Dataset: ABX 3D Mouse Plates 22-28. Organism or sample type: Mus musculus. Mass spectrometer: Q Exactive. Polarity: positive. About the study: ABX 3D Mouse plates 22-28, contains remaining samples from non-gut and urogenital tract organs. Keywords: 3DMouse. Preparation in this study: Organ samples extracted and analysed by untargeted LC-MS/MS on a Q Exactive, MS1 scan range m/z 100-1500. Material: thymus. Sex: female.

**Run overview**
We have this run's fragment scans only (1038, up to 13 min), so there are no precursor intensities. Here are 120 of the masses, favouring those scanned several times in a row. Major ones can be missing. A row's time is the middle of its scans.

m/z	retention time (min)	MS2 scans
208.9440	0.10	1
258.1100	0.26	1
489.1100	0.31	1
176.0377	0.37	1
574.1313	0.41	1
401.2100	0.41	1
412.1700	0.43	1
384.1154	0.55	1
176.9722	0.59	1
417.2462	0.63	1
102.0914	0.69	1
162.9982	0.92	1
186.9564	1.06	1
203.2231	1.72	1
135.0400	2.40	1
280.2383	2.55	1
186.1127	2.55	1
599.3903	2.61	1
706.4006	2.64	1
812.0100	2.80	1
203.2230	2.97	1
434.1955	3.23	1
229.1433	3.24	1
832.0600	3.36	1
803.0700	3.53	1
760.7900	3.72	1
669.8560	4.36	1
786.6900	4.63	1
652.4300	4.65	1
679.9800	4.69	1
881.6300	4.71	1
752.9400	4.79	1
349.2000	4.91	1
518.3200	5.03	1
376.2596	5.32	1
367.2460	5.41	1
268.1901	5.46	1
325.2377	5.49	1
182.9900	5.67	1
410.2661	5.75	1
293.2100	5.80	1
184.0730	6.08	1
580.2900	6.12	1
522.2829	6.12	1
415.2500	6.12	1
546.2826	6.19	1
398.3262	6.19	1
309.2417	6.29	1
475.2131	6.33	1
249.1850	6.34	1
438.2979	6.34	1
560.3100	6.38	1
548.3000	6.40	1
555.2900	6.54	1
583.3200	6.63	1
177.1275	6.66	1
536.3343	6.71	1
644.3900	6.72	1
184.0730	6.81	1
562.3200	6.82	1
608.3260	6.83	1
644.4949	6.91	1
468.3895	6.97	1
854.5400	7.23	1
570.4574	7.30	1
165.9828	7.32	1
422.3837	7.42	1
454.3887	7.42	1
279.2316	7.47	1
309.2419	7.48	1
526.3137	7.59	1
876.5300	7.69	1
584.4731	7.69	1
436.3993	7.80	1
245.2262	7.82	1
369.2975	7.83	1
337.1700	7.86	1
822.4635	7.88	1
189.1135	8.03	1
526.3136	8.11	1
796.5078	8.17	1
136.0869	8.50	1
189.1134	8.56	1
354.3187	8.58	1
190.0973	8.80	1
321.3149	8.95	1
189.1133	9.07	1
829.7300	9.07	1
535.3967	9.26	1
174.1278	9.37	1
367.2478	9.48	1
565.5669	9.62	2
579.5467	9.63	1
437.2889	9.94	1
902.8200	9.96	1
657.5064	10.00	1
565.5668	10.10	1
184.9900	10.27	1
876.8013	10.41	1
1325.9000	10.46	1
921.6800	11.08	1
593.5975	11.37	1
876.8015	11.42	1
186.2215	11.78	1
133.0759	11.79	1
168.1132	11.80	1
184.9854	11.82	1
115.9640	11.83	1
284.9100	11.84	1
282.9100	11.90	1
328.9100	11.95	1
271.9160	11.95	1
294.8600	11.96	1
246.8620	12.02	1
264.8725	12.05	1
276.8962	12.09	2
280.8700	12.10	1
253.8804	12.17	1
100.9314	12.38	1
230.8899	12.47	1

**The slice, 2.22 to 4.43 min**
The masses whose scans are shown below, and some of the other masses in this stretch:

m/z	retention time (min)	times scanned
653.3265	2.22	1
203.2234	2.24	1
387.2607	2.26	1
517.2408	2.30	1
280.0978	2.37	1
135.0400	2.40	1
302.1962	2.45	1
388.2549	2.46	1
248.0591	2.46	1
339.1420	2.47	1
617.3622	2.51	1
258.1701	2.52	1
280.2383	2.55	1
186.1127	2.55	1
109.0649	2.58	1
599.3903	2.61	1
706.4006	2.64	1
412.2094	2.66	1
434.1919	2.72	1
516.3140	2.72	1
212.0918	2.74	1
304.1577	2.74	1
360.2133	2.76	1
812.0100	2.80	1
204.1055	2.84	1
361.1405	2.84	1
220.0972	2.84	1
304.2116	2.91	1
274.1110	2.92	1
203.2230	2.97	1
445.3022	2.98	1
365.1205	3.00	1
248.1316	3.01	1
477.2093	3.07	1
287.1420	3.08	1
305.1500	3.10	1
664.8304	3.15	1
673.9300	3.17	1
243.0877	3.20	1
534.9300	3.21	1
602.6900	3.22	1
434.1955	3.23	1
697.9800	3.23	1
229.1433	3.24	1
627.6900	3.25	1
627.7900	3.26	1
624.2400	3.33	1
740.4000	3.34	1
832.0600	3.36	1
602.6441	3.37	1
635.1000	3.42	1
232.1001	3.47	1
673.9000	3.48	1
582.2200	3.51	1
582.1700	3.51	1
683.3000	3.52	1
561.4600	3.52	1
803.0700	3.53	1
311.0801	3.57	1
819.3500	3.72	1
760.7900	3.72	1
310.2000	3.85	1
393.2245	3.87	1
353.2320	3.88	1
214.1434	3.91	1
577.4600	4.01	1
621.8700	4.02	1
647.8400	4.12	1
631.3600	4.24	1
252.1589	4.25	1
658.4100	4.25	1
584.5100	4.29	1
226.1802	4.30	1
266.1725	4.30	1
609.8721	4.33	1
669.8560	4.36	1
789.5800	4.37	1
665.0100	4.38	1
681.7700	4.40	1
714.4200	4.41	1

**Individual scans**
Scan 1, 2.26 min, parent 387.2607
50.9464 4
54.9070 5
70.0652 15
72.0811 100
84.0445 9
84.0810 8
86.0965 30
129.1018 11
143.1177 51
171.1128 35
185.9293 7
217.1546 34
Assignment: Ion C18H35N4O5+, likely [M+H]+ of C18H34N4O5; structure open. Confidence 0.98.
Peak assignments: 70.0652 C4H8N+; 72.0811 C4H10N+; 84.0445 C4H6NO+; 84.0810 C5H10N+; 86.0965 C5H12N+; 129.1018 C6H13N2O+; 143.1177 C7H15N2O+; 171.1128 C8H15N2O2+; 217.1546 C10H21N2O3+

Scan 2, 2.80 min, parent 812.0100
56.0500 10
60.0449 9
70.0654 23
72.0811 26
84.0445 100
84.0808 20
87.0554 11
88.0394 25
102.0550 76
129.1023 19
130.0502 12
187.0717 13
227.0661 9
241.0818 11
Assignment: By mass alone: 130.0502 C5H8NO3+, 129.1023 C6H13N2O+, 102.0550 C4H8NO2+, 88.0394 C3H6NO2+, 87.0554 C3H7N2O+, 84.0808 C5H10N+, 84.0445 C4H6NO+, 72.0811 C4H10N+, 70.0654 C4H8N+, 60.0449 C2H6NO+, 56.0500 C3H6N+.

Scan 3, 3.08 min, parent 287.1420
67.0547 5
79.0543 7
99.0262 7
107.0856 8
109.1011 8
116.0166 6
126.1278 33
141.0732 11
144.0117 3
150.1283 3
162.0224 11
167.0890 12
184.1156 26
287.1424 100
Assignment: Tentative composition C13H23N2O3S+. Confidence 0.87.
Peak assignments: 67.0547 C5H7+; 79.0543 C6H7+; 99.0262 C5H7S+; 107.0856 C8H11+; 109.1011 C8H13+; 116.0166 C4H6NOS+; 126.1278 C8H16N+; 141.0732 C8H13S+; 144.0117 C5H6NO2S+; 150.1283 C10H16N+; 162.0224 C5H8NO3S+; 167.0890 C10H15S+; 184.1156 C10H18NS+; 287.1424 precursor

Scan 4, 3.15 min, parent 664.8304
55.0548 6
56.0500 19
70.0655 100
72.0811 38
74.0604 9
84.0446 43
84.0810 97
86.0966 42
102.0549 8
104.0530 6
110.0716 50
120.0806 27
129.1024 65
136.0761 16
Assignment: By mass alone: 136.0761 C8H10NO+, 129.1024 C6H13N2O+, 120.0806 C8H10N+, 102.0549 C4H8NO2+, 86.0966 C5H12N+, 84.0810 C5H10N+, 84.0446 C4H6NO+, 74.0604 C3H8NO+, 72.0811 C4H10N+, 70.0655 C4H8N+, 56.0500 C3H6N+, 55.0548 C4H7+.

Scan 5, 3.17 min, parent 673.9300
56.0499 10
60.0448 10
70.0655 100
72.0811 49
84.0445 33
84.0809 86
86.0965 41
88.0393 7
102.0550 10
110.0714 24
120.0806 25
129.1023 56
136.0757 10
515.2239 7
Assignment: By mass alone: 136.0757 C8H10NO+, 129.1023 C6H13N2O+, 120.0806 C8H10N+, 110.0714 C5H8N3+, 102.0550 C4H8NO2+, 88.0393 C3H6NO2+, 86.0965 C5H12N+, 84.0809 C5H10N+, 84.0445 C4H6NO+, 72.0811 C4H10N+, 70.0655 C4H8N+, 60.0448 C2H6NO+, 56.0499 C3H6N+.

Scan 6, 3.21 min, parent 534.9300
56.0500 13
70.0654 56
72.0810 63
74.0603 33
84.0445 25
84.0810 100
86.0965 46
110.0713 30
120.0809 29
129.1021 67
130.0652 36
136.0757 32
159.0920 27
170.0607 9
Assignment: By mass alone: 159.0920 C10H11N2+, 136.0757 C8H10NO+, 130.0652 C9H8N+, 120.0809 C8H10N+, 110.0713 C5H8N3+, 86.0965 C5H12N+, 84.0810 C5H10N+, 84.0445 C4H6NO+, 74.0603 C3H8NO+, 72.0810 C4H10N+, 70.0654 C4H8N+, 56.0500 C3H6N+.

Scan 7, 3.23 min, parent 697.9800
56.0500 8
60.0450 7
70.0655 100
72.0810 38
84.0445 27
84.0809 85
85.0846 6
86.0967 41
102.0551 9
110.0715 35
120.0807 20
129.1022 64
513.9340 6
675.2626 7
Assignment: By mass alone: 129.1022 C6H13N2O+, 120.0807 C8H10N+, 102.0551 C4H8NO2+, 86.0967 C5H12N+, 84.0809 C5H10N+, 84.0445 C4H6NO+, 72.0810 C4H10N+, 70.0655 C4H8N+, 60.0450 C2H6NO+, 56.0500 C3H6N+.

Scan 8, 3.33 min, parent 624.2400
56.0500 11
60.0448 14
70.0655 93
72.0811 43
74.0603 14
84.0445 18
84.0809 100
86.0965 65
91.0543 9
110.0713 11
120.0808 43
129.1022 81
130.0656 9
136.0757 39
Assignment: By mass alone: 136.0757 C8H10NO+, 130.0656 C9H8N+, 129.1022 C6H13N2O+, 120.0808 C8H10N+, 110.0713 C5H8N3+, 91.0543 C7H7+, 86.0965 C5H12N+, 84.0809 C5H10N+, 84.0445 C4H6NO+, 74.0603 C3H8NO+, 72.0811 C4H10N+, 70.0655 C4H8N+, 60.0448 C2H6NO+, 56.0500 C3H6N+.

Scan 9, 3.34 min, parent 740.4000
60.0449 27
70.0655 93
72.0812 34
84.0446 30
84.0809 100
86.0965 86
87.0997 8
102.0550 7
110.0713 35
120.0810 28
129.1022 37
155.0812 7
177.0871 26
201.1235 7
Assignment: By mass alone: 129.1022 C6H13N2O+, 120.0810 C8H10N+, 110.0713 C5H8N3+, 102.0550 C4H8NO2+, 86.0965 C5H12N+, 84.0809 C5H10N+, 84.0446 C4H6NO+, 72.0812 C4H10N+, 70.0655 C4H8N+, 60.0449 C2H6NO+.

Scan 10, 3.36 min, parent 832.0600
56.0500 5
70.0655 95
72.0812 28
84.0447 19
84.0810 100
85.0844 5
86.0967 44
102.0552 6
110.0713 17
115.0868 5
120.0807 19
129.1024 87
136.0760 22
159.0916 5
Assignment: By mass alone: 159.0916 C10H11N2+, 136.0760 C8H10NO+, 129.1024 C6H13N2O+, 120.0807 C8H10N+, 110.0713 C5H8N3+, 102.0552 C4H8NO2+, 86.0967 C5H12N+, 84.0810 C5H10N+, 84.0447 C4H6NO+, 72.0812 C4H10N+, 70.0655 C4H8N+.

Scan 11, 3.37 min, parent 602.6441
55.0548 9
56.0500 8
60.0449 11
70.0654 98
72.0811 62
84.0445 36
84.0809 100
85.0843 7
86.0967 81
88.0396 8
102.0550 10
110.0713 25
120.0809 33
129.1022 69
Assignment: By mass alone: 120.0809 C8H10N+, 110.0713 C5H8N3+, 102.0550 C4H8NO2+, 88.0396 C3H6NO2+, 86.0967 C5H12N+, 84.0809 C5H10N+, 84.0445 C4H6NO+, 72.0811 C4H10N+, 70.0654 C4H8N+, 60.0449 C2H6NO+, 56.0500 C3H6N+, 55.0548 C4H7+.

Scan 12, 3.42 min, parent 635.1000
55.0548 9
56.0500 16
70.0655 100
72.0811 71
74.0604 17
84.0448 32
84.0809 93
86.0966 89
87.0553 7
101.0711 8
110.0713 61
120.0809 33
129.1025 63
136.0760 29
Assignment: By mass alone: 136.0760 C8H10NO+, 129.1025 C6H13N2O+, 120.0809 C8H10N+, 110.0713 C5H8N3+, 101.0711 C4H9N2O+, 87.0553 C3H7N2O+, 86.0966 C5H12N+, 84.0809 C5H10N+, 84.0448 C4H6NO+, 74.0604 C3H8NO+, 72.0811 C4H10N+, 70.0655 C4H8N+, 56.0500 C3H6N+, 55.0548 C4H7+.

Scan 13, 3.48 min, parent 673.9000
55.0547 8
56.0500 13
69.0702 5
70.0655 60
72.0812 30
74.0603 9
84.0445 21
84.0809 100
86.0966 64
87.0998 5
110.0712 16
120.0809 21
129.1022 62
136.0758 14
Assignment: By mass alone: 136.0758 C8H10NO+, 129.1022 C6H13N2O+, 120.0809 C8H10N+, 110.0712 C5H8N3+, 86.0966 C5H12N+, 84.0809 C5H10N+, 84.0445 C4H6NO+, 74.0603 C3H8NO+, 72.0812 C4H10N+, 70.0655 C4H8N+, 56.0500 C3H6N+, 55.0547 C4H7+.

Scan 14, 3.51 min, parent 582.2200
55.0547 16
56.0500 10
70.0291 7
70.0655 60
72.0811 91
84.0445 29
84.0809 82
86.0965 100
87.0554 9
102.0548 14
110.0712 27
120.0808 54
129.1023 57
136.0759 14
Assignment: By mass alone: 136.0759 C8H10NO+, 129.1023 C6H13N2O+, 120.0808 C8H10N+, 110.0712 C5H8N3+, 102.0548 C4H8NO2+, 87.0554 C3H7N2O+, 86.0965 C5H12N+, 84.0809 C5H10N+, 84.0445 C4H6NO+, 72.0811 C4H10N+, 70.0655 C4H8N+, 70.0291 C3H4NO+, 56.0500 C3H6N+, 55.0547 C4H7+.

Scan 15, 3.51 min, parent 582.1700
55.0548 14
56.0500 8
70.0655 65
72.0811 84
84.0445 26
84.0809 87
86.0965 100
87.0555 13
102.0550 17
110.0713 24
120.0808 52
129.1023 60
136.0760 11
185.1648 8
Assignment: By mass alone: 136.0760 C8H10NO+, 129.1023 C6H13N2O+, 120.0808 C8H10N+, 110.0713 C5H8N3+, 102.0550 C4H8NO2+, 87.0555 C3H7N2O+, 86.0965 C5H12N+, 84.0809 C5H10N+, 84.0445 C4H6NO+, 72.0811 C4H10N+, 70.0655 C4H8N+, 56.0500 C3H6N+, 55.0548 C4H7+.

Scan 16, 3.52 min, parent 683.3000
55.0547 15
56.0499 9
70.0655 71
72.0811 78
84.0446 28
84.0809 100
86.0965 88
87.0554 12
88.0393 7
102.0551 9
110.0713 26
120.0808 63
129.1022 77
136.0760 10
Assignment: By mass alone: 136.0760 C8H10NO+, 129.1022 C6H13N2O+, 120.0808 C8H10N+, 110.0713 C5H8N3+, 102.0551 C4H8NO2+, 88.0393 C3H6NO2+, 87.0554 C3H7N2O+, 86.0965 C5H12N+, 84.0809 C5H10N+, 84.0446 C4H6NO+, 72.0811 C4H10N+, 70.0655 C4H8N+, 56.0499 C3H6N+, 55.0547 C4H7+.

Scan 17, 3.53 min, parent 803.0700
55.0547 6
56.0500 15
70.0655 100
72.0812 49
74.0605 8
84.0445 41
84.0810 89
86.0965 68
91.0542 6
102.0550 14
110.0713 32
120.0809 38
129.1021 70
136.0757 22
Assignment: By mass alone: 136.0757 C8H10NO+, 120.0809 C8H10N+, 110.0713 C5H8N3+, 102.0550 C4H8NO2+, 91.0542 C7H7+, 86.0965 C5H12N+, 84.0810 C5H10N+, 84.0445 C4H6NO+, 74.0605 C3H8NO+, 72.0812 C4H10N+, 70.0655 C4H8N+, 56.0500 C3H6N+, 55.0547 C4H7+.

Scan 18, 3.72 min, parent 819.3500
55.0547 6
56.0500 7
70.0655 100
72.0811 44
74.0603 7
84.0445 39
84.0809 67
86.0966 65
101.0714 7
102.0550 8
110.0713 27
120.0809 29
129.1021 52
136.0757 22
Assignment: By mass alone: 136.0757 C8H10NO+, 120.0809 C8H10N+, 110.0713 C5H8N3+, 102.0550 C4H8NO2+, 101.0714 C4H9N2O+, 86.0966 C5H12N+, 84.0809 C5H10N+, 84.0445 C4H6NO+, 74.0603 C3H8NO+, 72.0811 C4H10N+, 70.0655 C4H8N+, 56.0500 C3H6N+, 55.0547 C4H7+.

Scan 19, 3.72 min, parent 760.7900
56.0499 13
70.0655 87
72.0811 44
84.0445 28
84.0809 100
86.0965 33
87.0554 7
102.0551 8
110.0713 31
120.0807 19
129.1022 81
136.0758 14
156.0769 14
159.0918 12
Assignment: By mass alone: 159.0918 C10H11N2+, 156.0769 C6H10N3O2+, 136.0758 C8H10NO+, 129.1022 C6H13N2O+, 120.0807 C8H10N+, 110.0713 C5H8N3+, 102.0551 C4H8NO2+, 87.0554 C3H7N2O+, 86.0965 C5H12N+, 84.0809 C5H10N+, 84.0445 C4H6NO+, 72.0811 C4H10N+, 70.0655 C4H8N+, 56.0499 C3H6N+.

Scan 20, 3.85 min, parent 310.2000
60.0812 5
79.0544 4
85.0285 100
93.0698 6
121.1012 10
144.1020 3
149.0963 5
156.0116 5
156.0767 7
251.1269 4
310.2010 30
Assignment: CAR 10:3, C17H27NO4, [M+H]+; acylcarnitine by its class-specific fragments.
Peak assignments: 60.0812 C3H10N+; 79.0544 C6H7+; 85.0285 C4H5O2+; 93.0698 C7H9+; 121.1012 C9H13+; 149.0963 C10H13O+; 310.2010 precursor

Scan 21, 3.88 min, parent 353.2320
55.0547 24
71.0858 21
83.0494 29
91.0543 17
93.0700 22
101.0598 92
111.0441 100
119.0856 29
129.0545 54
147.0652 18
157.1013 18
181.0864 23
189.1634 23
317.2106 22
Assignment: The ion is C20H33O5+. Confidence 1.00.
Peak assignments: 55.0547 C4H7+; 71.0858 C5H11+; 83.0494 C5H7O+; 91.0543 C7H7+; 93.0700 C7H9+; 101.0598 C5H9O2+; 111.0441 C6H7O2+; 119.0856 C9H11+; 129.0545 C6H9O3+; 147.0652 C6H11O4+; 157.1013 C12H13+; 181.0864 C10H13O3+; 189.1634 C14H21+; 317.2106 C20H29O3+ (loss of 2 H2O)

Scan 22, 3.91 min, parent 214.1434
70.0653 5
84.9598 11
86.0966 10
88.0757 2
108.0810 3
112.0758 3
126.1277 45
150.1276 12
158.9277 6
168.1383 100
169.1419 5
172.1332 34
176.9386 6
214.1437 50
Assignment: Ion C11H20NO3+, likely [M+H]+ of C11H19NO3; structure open. Confidence 0.96.
Peak assignments: 70.0653 C4H8N+; 86.0966 C5H12N+; 126.1277 C8H16N+ (loss of C3H4O3); 150.1276 C10H16N+ (loss of CH2O2 + H2O); 168.1383 C10H18NO+ (loss of CH2O2); 172.1332 C9H18NO2+ (loss of C2H2O); 214.1437 precursor
Chance of each structure for C11H19NO3 [M+H]+: 0.30 4-methyl-2-[[(Z)-4-oxopent-2-en-2-yl]amino]pentanoic acid, CC(=O)C=C(C)NC(CC(C)C)C(=O)O; 0.03 CCC(C)C(NC(C)=CC(C)=O)C(=O)O (in silico); 0.67 other

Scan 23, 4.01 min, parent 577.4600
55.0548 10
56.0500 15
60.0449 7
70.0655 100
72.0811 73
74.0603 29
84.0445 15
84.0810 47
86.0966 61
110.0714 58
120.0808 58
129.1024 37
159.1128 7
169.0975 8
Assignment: By mass alone: 169.0975 C8H13N2O2+, 159.1128 C7H15N2O2+, 129.1024 C6H13N2O+, 120.0808 C8H10N+, 110.0714 C5H8N3+, 86.0966 C5H12N+, 84.0810 C5H10N+, 84.0445 C4H6NO+, 74.0603 C3H8NO+, 72.0811 C4H10N+, 70.0655 C4H8N+, 60.0449 C2H6NO+, 56.0500 C3H6N+, 55.0548 C4H7+.

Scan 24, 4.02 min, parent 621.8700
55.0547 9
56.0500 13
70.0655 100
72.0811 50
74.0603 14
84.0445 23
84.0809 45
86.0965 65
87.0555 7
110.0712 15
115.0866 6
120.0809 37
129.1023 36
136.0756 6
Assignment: By mass alone: 129.1023 C6H13N2O+, 120.0809 C8H10N+, 115.0866 C5H11N2O+, 110.0712 C5H8N3+, 87.0555 C3H7N2O+, 86.0965 C5H12N+, 84.0809 C5H10N+, 84.0445 C4H6NO+, 74.0603 C3H8NO+, 72.0811 C4H10N+, 70.0655 C4H8N+, 56.0500 C3H6N+, 55.0547 C4H7+.

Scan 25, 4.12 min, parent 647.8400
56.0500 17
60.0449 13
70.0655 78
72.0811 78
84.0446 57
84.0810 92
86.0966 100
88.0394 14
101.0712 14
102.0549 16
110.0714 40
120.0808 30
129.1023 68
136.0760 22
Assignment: By mass alone: 136.0760 C8H10NO+, 129.1023 C6H13N2O+, 120.0808 C8H10N+, 110.0714 C5H8N3+, 102.0549 C4H8NO2+, 101.0712 C4H9N2O+, 88.0394 C3H6NO2+, 86.0966 C5H12N+, 84.0810 C5H10N+, 84.0446 C4H6NO+, 72.0811 C4H10N+, 70.0655 C4H8N+, 60.0449 C2H6NO+, 56.0500 C3H6N+.

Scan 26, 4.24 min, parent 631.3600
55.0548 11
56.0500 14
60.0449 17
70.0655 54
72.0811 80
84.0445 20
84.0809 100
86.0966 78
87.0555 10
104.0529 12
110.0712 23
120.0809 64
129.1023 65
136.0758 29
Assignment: By mass alone: 136.0758 C8H10NO+, 129.1023 C6H13N2O+, 120.0809 C8H10N+, 110.0712 C5H8N3+, 87.0555 C3H7N2O+, 86.0966 C5H12N+, 84.0809 C5H10N+, 84.0445 C4H6NO+, 72.0811 C4H10N+, 70.0655 C4H8N+, 60.0449 C2H6NO+, 56.0500 C3H6N+, 55.0548 C4H7+. Candidate ion formulas, none certain: C34H51N2O9+, score 0.10.

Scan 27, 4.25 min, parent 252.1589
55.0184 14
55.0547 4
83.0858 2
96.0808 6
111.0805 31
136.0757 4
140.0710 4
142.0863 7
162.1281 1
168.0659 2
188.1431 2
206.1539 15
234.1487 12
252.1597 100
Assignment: Ion C14H22NO3+, likely [M+H]+ of C14H21NO3; structure open. Confidence 0.82.
Peak assignments: 55.0184 C3H3O+; 55.0547 C4H7+; 83.0858 C6H11+; 96.0808 C6H10N+; 111.0805 C7H11O+; 136.0757 C8H10NO+; 140.0710 C7H10NO2+; 142.0863 C7H12NO2+; 168.0659 C8H10NO3+ (loss of C6H12); 188.1431 C13H18N+ (loss of CH2O2 + H2O); 206.1539 C13H20NO+ (loss of CH2O2); 234.1487 C14H20NO2+ (loss of H2O); 252.1597 precursor

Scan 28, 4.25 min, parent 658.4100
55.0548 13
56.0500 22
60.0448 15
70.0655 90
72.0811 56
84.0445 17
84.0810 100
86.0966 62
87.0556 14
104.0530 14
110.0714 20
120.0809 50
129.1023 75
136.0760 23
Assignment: By mass alone: 136.0760 C8H10NO+, 129.1023 C6H13N2O+, 120.0809 C8H10N+, 110.0714 C5H8N3+, 87.0556 C3H7N2O+, 86.0966 C5H12N+, 84.0810 C5H10N+, 84.0445 C4H6NO+, 72.0811 C4H10N+, 70.0655 C4H8N+, 60.0448 C2H6NO+, 56.0500 C3H6N+, 55.0548 C4H7+.

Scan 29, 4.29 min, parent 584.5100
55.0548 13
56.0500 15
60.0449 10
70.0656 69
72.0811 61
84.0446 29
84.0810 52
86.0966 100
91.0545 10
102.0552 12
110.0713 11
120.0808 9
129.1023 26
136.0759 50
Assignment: By mass alone: 136.0759 C8H10NO+, 129.1023 C6H13N2O+, 120.0808 C8H10N+, 110.0713 C5H8N3+, 102.0552 C4H8NO2+, 91.0545 C7H7+, 86.0966 C5H12N+, 84.0810 C5H10N+, 84.0446 C4H6NO+, 72.0811 C4H10N+, 70.0656 C4H8N+, 60.0449 C2H6NO+, 56.0500 C3H6N+, 55.0548 C4H7+.

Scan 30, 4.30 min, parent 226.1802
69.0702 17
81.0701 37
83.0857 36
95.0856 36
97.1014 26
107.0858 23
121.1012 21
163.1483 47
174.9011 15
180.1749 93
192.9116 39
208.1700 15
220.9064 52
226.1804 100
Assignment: The ion is C13H24NO2+. Confidence 1.00.
Peak assignments: 69.0702 C5H9+; 81.0701 C6H9+; 83.0857 C6H11+; 95.0856 C7H11+; 97.1014 C7H13+; 107.0858 C8H11+; 121.1012 C9H13+; 163.1483 C12H19+ (loss of CH5NO2); 180.1749 C12H22N+ (loss of CH2O2); 208.1700 C13H22NO+ (loss of H2O); 226.1804 precursor

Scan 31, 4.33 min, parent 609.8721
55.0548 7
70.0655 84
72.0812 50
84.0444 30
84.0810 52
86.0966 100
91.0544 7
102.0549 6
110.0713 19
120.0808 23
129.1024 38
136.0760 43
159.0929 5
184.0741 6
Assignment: By mass alone: 136.0760 C8H10NO+, 129.1024 C6H13N2O+, 120.0808 C8H10N+, 110.0713 C5H8N3+, 102.0549 C4H8NO2+, 91.0544 C7H7+, 86.0966 C5H12N+, 84.0810 C5H10N+, 84.0444 C4H6NO+, 72.0812 C4H10N+, 70.0655 C4H8N+, 55.0548 C4H7+.

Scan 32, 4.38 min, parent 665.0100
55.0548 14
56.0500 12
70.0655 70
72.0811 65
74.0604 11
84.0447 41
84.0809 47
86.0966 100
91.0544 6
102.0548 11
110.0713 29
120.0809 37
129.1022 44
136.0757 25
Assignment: By mass alone: 136.0757 C8H10NO+, 129.1022 C6H13N2O+, 120.0809 C8H10N+, 110.0713 C5H8N3+, 102.0548 C4H8NO2+, 91.0544 C7H7+, 86.0966 C5H12N+, 84.0809 C5H10N+, 84.0447 C4H6NO+, 74.0604 C3H8NO+, 72.0811 C4H10N+, 70.0655 C4H8N+, 56.0500 C3H6N+, 55.0548 C4H7+.

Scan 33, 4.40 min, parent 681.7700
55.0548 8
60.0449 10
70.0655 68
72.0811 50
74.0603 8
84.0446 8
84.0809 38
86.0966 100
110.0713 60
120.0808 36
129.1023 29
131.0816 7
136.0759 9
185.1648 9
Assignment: By mass alone: 136.0759 C8H10NO+, 131.0816 C5H11N2O2+, 129.1023 C6H13N2O+, 120.0808 C8H10N+, 110.0713 C5H8N3+, 86.0966 C5H12N+, 84.0809 C5H10N+, 84.0446 C4H6NO+, 74.0603 C3H8NO+, 72.0811 C4H10N+, 70.0655 C4H8N+, 60.0449 C2H6NO+, 55.0548 C4H7+.

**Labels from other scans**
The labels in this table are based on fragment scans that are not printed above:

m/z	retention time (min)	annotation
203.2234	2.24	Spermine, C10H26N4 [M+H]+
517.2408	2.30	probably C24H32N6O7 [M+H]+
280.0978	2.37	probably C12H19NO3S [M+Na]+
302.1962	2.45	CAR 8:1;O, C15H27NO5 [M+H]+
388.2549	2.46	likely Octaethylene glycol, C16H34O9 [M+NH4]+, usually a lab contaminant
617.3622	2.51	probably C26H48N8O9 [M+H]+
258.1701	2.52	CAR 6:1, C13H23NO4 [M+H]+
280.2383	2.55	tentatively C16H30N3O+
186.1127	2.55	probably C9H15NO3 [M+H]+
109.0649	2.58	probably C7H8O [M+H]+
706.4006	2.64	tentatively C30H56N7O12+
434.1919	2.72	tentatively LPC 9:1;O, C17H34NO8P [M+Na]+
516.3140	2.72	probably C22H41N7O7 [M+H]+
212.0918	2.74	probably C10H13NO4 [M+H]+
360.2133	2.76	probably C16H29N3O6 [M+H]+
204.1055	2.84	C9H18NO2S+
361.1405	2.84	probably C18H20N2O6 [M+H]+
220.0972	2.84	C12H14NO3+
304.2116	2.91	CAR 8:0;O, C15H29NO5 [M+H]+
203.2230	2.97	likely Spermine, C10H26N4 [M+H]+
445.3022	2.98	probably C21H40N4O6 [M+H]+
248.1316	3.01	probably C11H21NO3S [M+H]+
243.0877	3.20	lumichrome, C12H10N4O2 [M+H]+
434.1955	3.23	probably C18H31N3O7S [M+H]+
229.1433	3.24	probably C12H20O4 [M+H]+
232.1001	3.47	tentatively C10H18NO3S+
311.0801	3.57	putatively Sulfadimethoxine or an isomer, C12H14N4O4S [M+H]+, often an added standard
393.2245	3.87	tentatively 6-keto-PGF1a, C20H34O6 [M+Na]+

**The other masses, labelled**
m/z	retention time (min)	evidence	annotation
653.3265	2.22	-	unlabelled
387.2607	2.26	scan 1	probably C18H34N4O5 [M+H]+
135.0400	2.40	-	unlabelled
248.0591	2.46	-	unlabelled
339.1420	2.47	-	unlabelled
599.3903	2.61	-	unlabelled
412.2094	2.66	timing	probably [M+H]+ of the molecule that gives 434.1919 (tentatively LPC 9:1;O)
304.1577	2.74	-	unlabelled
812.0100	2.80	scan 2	unlabelled
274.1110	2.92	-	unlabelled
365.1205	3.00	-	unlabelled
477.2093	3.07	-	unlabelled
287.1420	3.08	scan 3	tentatively C13H23N2O3S+
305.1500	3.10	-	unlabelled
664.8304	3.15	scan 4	unlabelled
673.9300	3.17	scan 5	unlabelled
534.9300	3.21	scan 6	unlabelled
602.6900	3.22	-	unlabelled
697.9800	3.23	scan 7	unlabelled
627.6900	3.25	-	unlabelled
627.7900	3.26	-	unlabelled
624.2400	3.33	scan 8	unlabelled
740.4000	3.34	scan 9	unlabelled
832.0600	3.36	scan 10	unlabelled
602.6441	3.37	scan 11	unlabelled
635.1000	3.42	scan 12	unlabelled
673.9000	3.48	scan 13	unlabelled
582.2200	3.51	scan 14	unlabelled
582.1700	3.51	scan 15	unlabelled
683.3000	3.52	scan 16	unlabelled
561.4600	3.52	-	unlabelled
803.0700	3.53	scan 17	unlabelled
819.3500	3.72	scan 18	unlabelled
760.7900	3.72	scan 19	unlabelled
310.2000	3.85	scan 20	CAR 10:3, C17H27NO4 [M+H]+
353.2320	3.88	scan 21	C20H33O5+
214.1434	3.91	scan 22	probably C11H19NO3 [M+H]+
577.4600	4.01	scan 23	unlabelled
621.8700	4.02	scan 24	unlabelled
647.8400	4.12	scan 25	unlabelled
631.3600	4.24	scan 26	unlabelled
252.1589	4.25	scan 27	probably C14H21NO3 [M+H]+
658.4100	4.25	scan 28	unlabelled
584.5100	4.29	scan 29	unlabelled
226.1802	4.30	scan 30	C13H24NO2+
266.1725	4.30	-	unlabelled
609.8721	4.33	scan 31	unlabelled
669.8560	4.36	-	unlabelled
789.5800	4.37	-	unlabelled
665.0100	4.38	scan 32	unlabelled
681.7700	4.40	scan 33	unlabelled
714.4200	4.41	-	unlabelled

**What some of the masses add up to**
- At 2.72 min, 2 masses probably come from one molecule, tentatively LPC 9:1;O (C17H34NO8P): 434.1919 [M+Na]+ and 412.2094 [M+H]+.